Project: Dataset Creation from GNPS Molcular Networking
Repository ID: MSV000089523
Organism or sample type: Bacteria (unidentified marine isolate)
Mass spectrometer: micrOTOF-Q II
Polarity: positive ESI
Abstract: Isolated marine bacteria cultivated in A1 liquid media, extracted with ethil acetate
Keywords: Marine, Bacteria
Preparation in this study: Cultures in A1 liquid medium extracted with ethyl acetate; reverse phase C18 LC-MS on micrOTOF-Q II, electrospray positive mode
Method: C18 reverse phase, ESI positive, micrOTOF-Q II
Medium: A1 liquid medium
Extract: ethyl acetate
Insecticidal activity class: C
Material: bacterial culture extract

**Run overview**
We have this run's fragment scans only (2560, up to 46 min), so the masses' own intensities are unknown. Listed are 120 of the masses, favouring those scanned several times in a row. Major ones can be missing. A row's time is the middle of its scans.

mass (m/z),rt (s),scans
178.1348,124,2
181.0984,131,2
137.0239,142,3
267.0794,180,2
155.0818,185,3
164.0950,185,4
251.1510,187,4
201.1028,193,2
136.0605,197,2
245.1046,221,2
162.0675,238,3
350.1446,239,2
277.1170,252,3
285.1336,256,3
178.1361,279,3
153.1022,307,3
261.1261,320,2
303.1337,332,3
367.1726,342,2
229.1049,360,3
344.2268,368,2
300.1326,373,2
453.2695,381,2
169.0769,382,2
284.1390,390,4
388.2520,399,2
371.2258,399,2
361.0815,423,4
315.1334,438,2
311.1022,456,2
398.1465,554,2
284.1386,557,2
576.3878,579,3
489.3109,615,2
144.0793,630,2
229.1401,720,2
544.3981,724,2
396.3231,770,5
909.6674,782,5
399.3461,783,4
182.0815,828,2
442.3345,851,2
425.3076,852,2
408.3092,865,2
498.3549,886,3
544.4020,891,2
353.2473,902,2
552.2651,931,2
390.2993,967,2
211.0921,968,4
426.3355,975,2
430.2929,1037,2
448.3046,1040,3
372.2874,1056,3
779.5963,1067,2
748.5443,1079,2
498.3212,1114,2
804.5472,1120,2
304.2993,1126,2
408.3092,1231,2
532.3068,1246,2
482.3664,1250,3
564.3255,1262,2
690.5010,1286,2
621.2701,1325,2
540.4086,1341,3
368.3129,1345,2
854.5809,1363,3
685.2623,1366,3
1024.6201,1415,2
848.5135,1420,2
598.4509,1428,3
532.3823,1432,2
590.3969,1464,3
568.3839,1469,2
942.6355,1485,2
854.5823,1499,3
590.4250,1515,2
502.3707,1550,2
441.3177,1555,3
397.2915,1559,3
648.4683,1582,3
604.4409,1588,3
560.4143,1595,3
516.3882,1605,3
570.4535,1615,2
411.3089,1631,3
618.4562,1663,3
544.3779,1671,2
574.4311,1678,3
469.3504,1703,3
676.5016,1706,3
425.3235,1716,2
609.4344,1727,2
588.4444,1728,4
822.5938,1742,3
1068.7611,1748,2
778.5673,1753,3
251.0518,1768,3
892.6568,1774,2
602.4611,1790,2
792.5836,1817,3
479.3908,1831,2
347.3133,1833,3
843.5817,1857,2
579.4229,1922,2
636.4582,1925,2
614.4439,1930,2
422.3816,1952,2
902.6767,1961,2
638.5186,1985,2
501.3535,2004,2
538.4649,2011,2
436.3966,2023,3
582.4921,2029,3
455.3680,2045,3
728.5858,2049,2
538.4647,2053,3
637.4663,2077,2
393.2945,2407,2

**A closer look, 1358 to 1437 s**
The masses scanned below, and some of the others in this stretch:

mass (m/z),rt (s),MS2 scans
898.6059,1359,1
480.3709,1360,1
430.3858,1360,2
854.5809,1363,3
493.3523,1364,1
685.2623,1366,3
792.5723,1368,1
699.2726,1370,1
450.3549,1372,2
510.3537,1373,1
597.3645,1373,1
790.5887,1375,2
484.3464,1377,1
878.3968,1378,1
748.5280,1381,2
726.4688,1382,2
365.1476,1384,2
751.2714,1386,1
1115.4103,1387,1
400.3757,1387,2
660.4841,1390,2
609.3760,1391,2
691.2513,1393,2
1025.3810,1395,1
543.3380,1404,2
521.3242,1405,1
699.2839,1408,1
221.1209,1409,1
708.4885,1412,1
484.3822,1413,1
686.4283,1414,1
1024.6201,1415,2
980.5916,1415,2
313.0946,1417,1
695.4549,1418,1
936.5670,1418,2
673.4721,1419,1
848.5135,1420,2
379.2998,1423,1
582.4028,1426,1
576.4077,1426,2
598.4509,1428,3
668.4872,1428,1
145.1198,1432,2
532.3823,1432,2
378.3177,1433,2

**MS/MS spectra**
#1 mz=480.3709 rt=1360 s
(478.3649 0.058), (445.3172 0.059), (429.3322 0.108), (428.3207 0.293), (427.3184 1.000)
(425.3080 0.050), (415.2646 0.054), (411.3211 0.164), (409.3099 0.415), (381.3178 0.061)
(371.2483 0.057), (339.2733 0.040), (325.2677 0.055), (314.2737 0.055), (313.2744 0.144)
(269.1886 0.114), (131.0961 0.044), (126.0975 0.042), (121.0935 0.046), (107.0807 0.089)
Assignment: Ion formula probably C28H50NO5+. Estimated probability 0.73. Likely class: Steroids and steroid derivatives.
Peaks:
  427.3184 C28H43O3+ (2 H2O + NH3 lost)
  409.3099 C28H41O2+
  381.3178 C27H41O+
  313.2744 C19H37O3+ (C9H13NO2 lost)

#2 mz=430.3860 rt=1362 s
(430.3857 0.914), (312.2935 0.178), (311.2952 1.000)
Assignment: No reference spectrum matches. Ranked ion formulas (unconfirmed): C25H52NO4+ 0.14.

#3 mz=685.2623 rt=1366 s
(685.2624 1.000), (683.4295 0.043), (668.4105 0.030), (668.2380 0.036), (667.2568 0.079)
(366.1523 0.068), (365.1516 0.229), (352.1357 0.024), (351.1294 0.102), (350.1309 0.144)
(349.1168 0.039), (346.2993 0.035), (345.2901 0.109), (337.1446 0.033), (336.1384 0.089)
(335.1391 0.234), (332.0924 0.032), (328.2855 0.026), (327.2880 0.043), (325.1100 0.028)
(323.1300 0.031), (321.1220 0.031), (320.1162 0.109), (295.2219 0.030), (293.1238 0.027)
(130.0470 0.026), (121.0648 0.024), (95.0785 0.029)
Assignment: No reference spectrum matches. Ranked ion formulas (unconfirmed): C34H41N2O13+ 0.11.

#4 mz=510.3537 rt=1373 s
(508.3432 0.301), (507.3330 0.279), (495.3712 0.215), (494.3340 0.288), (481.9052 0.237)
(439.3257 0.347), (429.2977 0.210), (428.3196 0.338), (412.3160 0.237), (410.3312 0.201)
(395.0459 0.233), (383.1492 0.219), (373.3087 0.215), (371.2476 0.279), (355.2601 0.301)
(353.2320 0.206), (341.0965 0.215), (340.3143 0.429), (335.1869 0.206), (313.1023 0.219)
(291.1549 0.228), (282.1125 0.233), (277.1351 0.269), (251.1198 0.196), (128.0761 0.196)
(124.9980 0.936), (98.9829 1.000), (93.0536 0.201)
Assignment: Ion formula probably C25H53NO7P+. Estimated probability 0.55.
Peaks:
  429.2977 C20H46O7P+ (C5H7N lost)
  412.3160 C20H47NO5P+ (C5H6O2 lost)
  355.2601 C17H40O5P+ (C8H13NO2 lost)
  124.9980 C2H6O4P+
  98.9829 H4O4P+
  93.0536 C3H9O3+

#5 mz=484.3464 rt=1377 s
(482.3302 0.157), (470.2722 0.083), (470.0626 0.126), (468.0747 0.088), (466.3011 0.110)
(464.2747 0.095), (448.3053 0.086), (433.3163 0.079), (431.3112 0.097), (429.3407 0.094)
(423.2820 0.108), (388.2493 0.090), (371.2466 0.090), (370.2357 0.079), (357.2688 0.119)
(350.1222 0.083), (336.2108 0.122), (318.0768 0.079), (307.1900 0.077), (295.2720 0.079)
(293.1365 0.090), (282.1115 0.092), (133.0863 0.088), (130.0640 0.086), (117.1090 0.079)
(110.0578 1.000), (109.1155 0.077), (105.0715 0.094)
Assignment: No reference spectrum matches. Ranked ion formulas (unconfirmed): C27H50NO4S+ 0.10.

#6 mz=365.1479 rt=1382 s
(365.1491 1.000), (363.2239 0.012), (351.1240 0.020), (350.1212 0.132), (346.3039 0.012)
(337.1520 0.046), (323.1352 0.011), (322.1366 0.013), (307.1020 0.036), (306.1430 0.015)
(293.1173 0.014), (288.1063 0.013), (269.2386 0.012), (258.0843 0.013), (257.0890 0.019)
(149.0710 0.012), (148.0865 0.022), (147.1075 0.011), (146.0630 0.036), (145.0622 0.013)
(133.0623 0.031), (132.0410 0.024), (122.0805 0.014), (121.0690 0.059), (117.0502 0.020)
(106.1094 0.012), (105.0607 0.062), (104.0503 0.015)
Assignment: Ion C21H21N2O4+, likely [M+H]+ of C21H20N2O4; structure open. This scan alone may not settle the call. Estimated probability 0.86.
Peaks:
  365.1491 C21H21N2O4+ (precursor)
  337.1520 C20H21N2O3+ (CO lost)
  323.1352 C19H19N2O3+ (C2H2O lost)
  293.1173 C19H17O3+ (C2H4N2O lost)
  257.0890 C14H13N2O3+ (C7H8O lost)
  149.0710 C8H9N2O+
  145.0622 C10H9O+
  133.0623 C9H9O+
  122.0805 C4H12NO3+
  104.0503 C7H6N+

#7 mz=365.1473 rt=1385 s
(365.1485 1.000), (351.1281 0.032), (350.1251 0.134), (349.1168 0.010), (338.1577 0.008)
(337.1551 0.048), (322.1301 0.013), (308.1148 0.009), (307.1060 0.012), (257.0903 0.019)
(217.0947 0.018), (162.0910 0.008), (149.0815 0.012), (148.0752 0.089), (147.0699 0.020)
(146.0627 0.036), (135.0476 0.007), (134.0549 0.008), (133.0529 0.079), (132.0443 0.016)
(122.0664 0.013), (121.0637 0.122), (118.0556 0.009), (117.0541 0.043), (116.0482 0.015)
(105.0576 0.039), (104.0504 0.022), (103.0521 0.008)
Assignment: Ion C21H21N2O4+, likely [M+H]+ of C21H20N2O4; structure open. Estimated probability 0.92.
Peaks:
  365.1485 C21H21N2O4+ (precursor)
  349.1168 C20H17N2O4+ (CH4 lost)
  337.1551 C20H21N2O3+ (CO lost)
  307.1060 C18H15N2O3+ (C3H6O lost)
  257.0903 C14H13N2O3+ (C7H8O lost)
  217.0947 C12H13N2O2+ (C9H8O2 lost)
  162.0910 C10H12NO+
  148.0752 C9H10NO+
  132.0443 C8H6NO+
  121.0637 C8H9O+
  117.0541 C5H9O3+
  116.0482 C8H6N+
  104.0504 C7H6N+
  103.0521 C8H7+

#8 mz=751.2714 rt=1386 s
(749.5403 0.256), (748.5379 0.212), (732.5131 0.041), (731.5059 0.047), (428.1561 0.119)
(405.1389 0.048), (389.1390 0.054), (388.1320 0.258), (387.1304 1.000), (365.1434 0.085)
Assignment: Comes out with scan 6, and the two masses fit one molecule, C21H20N2O4, as [M+H]+ there and [2M+Na]+ here. That would make the ion C42H40N4NaO8+.

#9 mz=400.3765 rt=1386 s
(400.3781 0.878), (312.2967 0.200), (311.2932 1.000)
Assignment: [M]+ of C24H50NO3; a weak lead is 2-hydroxyethyl-dimethyl-(2-octadecanoyloxyethyl)azanium, CCCCCCCCCCCCCCCCCC(=O)OCC[N+](C)(C)CCO or something close to it. Estimated probability 0.59.
Peaks:
  400.3781 C24H50NO3+ (precursor)
  311.2932 C20H39O2+ (C4H11NO lost)

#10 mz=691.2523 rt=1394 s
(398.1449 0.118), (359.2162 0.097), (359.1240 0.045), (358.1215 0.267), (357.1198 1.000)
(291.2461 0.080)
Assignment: Ion C40H36N4NaO6+, likely [2M+Na]+ of C20H18N2O3; structure open. This ion alone may not settle the call. Estimated probability 0.78.

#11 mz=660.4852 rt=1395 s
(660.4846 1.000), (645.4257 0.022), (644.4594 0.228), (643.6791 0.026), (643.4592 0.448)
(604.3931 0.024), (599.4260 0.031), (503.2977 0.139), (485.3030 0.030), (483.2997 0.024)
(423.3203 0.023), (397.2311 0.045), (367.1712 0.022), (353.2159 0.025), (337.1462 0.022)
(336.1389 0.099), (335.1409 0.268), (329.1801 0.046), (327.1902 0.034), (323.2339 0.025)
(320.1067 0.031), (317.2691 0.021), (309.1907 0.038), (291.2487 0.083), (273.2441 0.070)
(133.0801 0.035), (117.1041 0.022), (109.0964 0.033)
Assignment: Ion formula probably C32H70NO12+. Estimated probability 0.77. Likely class: Organooxygen compounds. This scan alone may not settle the call.
Peaks:
  660.4846 C32H70NO12+ (precursor)
  644.4594 C31H66NO12+ (CH4 lost)
  643.4592 C32H67O12+ (NH3 lost)
  353.2159 C16H33O8+
  329.1801 C13H29O9+
  327.1902 C21H27O3+
  323.2339 C23H31O+
  317.2691 C18H37O4+
  309.1907 C14H29O7+
  291.2487 C16H35O4+

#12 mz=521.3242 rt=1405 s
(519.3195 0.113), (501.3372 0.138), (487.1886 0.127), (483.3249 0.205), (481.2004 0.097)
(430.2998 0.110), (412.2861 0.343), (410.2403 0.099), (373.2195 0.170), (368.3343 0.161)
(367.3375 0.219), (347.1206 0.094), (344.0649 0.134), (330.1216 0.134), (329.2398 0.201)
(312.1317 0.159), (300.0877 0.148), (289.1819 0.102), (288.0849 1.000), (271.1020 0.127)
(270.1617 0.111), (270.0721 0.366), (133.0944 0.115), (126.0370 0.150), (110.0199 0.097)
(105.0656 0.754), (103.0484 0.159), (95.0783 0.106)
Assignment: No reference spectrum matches. Formula: undetermined. Small ions: 103.0484 C3H7N2O2+.

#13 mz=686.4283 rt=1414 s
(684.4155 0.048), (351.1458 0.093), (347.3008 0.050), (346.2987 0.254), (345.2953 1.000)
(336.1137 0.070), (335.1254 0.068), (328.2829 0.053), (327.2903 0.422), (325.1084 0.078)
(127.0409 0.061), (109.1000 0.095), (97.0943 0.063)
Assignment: The ion is C32H64NO14+. Estimated probability 1.00. Likely class: Glycerolipids.
Peaks:
  345.2953 C20H41O4+
  336.1137 C9H22NO12+
  335.1254 C21H19O4+
  328.2829 C19H38NO3+
  109.1000 C8H13+

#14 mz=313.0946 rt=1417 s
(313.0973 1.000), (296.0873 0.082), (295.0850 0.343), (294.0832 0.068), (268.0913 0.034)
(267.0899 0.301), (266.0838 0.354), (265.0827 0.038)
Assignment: Ion C20H13N2O2+, likely [M+H]+ of C20H12N2O2; structure open. Estimated probability 0.96.
Ranked candidates for C20H12N2O2 [M+H]+:
  5,8-dihydroquinolino[4,3-b]acridine-6,13-dione, O=c1c2ccccc2[nH]c2cc3c(=O)[nH]c4ccccc4c3cc12: 0.19
  5,12-dihydroquinolino[4,3-j]phenanthridine-6,13-dione, O=c1[nH]c2ccccc2c2cc3c(=O)[nH]c4ccccc4c3cc12: 0.13
  O=c1[nH]c2ccccc2c2c1c(=O)[nH]c1c3ccccc3ccc12: 0.10
  Quinacridone, O=c1c2ccccc2[nH]c2cc3c(=O)c4ccccc4[nH]c3cc12: 0.07
  5,13-dihydroquinolino[2,3-a]acridine-8,14-dione, O=c1c2ccccc2[nH]c2c1ccc1[nH]c3ccccc3c(=O)c12: 0.04
  none of these: 0.47
Peaks:
  313.0973 C20H13N2O2+ (precursor)
  295.0850 C20H11N2O+ (H2O lost)
  267.0899 C19H11N2+ (CH2O2 lost)

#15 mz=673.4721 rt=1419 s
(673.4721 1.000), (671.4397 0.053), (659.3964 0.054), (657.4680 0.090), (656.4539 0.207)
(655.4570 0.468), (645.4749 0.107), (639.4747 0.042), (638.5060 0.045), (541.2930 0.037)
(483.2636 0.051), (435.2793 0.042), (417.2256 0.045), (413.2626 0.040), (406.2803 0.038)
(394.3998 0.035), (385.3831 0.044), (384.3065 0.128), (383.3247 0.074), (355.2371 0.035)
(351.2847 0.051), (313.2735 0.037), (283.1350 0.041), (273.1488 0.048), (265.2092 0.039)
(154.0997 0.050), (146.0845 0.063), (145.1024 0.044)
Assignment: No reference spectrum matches. Formula: undetermined. Losses from the precursor: H2O to 655.4570, CO to 645.4749.

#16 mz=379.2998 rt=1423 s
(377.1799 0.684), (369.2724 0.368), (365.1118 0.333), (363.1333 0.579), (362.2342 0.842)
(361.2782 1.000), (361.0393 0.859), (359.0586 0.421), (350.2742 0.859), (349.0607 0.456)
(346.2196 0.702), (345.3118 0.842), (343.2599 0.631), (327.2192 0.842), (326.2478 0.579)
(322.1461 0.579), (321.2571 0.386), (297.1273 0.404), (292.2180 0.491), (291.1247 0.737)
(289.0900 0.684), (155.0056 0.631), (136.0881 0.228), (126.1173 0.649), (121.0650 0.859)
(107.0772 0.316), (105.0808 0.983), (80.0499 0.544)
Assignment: Ion formula probably C27H39O+. Possibly formed in the source. Some main peaks are unassigned, so the spectrum may be mixed.

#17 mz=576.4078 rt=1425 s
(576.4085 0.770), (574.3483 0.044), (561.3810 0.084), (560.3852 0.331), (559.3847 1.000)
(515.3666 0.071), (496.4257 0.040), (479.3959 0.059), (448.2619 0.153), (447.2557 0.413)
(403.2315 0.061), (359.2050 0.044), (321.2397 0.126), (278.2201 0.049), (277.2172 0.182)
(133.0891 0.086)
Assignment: [M+NH4]+ of C30H54O9; best candidate, uncertain: Anapoe-X-114, CC(C)(C)CC(C)(C)c1ccc(OCCOCCOCCOCCOCCOCCOCCOCCO)cc1. Estimated probability 0.61.
Ranked candidates for C30H54O9 [M+NH4]+:
  Anapoe-X-114, CC(C)(C)CC(C)(C)c1ccc(OCCOCCOCCOCCOCCOCCOCCOCCO)cc1: 0.61
  none of these: 0.39
Peaks:
  576.4085 C30H58NO9+ (precursor)
  559.3847 C30H55O9+ (NH3 lost)
  479.3959 C26H55O7+ (C4H3NO2 lost)
  447.2557 C22H39O9+ (C8H19N lost)
  403.2315 C20H35O8+ (C10H23NO lost)
  359.2050 C18H31O7+
  277.2172 C18H29O2+

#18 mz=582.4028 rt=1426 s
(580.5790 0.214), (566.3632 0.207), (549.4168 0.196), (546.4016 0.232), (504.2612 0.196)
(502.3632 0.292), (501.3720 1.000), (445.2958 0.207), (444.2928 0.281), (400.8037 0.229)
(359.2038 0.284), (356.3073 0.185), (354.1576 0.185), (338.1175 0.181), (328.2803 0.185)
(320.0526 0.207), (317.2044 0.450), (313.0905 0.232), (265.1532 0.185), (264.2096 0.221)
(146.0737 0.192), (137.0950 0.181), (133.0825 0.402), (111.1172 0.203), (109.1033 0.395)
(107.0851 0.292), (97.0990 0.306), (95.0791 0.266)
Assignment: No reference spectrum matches. Formula: undetermined. Small ions: 111.1172 C8H15+, 97.0990 C7H13+.

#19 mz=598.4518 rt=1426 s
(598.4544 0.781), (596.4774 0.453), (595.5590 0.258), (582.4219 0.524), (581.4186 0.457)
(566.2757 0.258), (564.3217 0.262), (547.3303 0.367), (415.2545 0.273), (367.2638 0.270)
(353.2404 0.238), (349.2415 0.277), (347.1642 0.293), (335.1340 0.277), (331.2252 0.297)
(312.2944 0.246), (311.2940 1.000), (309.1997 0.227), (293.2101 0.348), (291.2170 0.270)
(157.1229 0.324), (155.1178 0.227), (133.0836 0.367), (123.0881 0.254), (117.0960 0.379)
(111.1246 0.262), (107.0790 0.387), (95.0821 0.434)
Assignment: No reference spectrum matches. Formula: undetermined. Losses from the precursor: NH3 to 581.4186.

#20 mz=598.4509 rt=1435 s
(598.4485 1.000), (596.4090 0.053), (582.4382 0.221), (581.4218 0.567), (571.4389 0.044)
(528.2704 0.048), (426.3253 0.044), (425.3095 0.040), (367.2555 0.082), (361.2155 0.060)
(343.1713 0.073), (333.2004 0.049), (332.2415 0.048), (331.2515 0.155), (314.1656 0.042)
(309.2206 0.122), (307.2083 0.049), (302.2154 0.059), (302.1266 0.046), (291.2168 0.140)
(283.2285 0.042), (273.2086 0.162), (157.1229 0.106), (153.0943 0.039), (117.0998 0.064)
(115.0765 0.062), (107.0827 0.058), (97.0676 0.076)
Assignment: Ion formula probably C30H64NO10+. This ion alone may not settle the call. Estimated probability 0.72.
Peaks:
  598.4485 C30H64NO10+ (precursor)
  581.4218 C30H61O10+ (NH3 lost)
  425.3095 C21H45O8+ (C9H19NO2 lost)
  309.2206 C22H29O+
  307.2083 C15H31O6+
  291.2168 C15H31O5+
  157.1229 C9H17O2+
  115.0765 C6H11O2+

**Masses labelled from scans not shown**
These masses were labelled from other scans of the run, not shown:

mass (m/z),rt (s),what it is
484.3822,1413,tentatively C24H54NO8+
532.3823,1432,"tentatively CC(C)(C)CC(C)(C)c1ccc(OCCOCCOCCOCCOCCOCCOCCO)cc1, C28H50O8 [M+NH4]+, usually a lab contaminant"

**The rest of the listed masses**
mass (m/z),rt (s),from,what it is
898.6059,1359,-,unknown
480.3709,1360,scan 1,tentatively C28H50NO5+
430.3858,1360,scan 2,unknown
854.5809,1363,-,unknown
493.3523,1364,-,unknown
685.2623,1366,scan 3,unknown
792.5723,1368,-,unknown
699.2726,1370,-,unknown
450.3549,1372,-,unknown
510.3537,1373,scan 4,tentatively C25H53NO7P+
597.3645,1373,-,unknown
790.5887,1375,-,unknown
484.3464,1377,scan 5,unknown
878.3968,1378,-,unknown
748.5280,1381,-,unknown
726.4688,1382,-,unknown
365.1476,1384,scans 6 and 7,probably C21H20N2O4 [M+H]+
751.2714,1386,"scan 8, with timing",probably [2M+Na]+ of the molecule that gives 365.1476 (C21H20N2O4)
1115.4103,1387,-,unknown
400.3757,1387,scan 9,"tentatively 2-hydroxyethyl-dimethyl-(2-octadecanoyloxyethyl)azanium or an isomer, C24H50NO3 [M]+, usually a lab contaminant"
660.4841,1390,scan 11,tentatively C32H70NO12+
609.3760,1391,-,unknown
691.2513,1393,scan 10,probably C20H18N2O3 [2M+Na]+
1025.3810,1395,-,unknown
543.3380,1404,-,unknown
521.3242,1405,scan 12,unknown
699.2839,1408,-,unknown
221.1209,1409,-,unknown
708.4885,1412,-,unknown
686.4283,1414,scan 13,C32H64NO14+
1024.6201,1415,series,"probably an ethoxylated polymer, one of a series 44.026 Da apart in neutral mass"
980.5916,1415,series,"probably an ethoxylated polymer, one of a series 44.026 Da apart in neutral mass"
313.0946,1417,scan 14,probably C20H12N2O2 [M+H]+
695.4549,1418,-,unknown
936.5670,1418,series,"probably an ethoxylated polymer, one of a series 44.026 Da apart in neutral mass"
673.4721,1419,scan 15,unknown
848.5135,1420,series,"probably an ethoxylated polymer, one of a series 44.026 Da apart in neutral mass"
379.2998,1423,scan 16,tentatively C27H39O+ (the spectrum may be mixed)
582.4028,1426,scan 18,unknown
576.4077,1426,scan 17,"tentatively Anapoe-X-114, C30H54O9 [M+NH4]+, usually a lab contaminant"
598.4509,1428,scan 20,tentatively C30H64NO10+
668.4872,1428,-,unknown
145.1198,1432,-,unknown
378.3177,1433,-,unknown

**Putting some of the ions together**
- At 1384 s, 2 masses probably come from one molecule, C21H20N2O4: 365.1476 [M+H]+ and 751.2714 [2M+Na]+.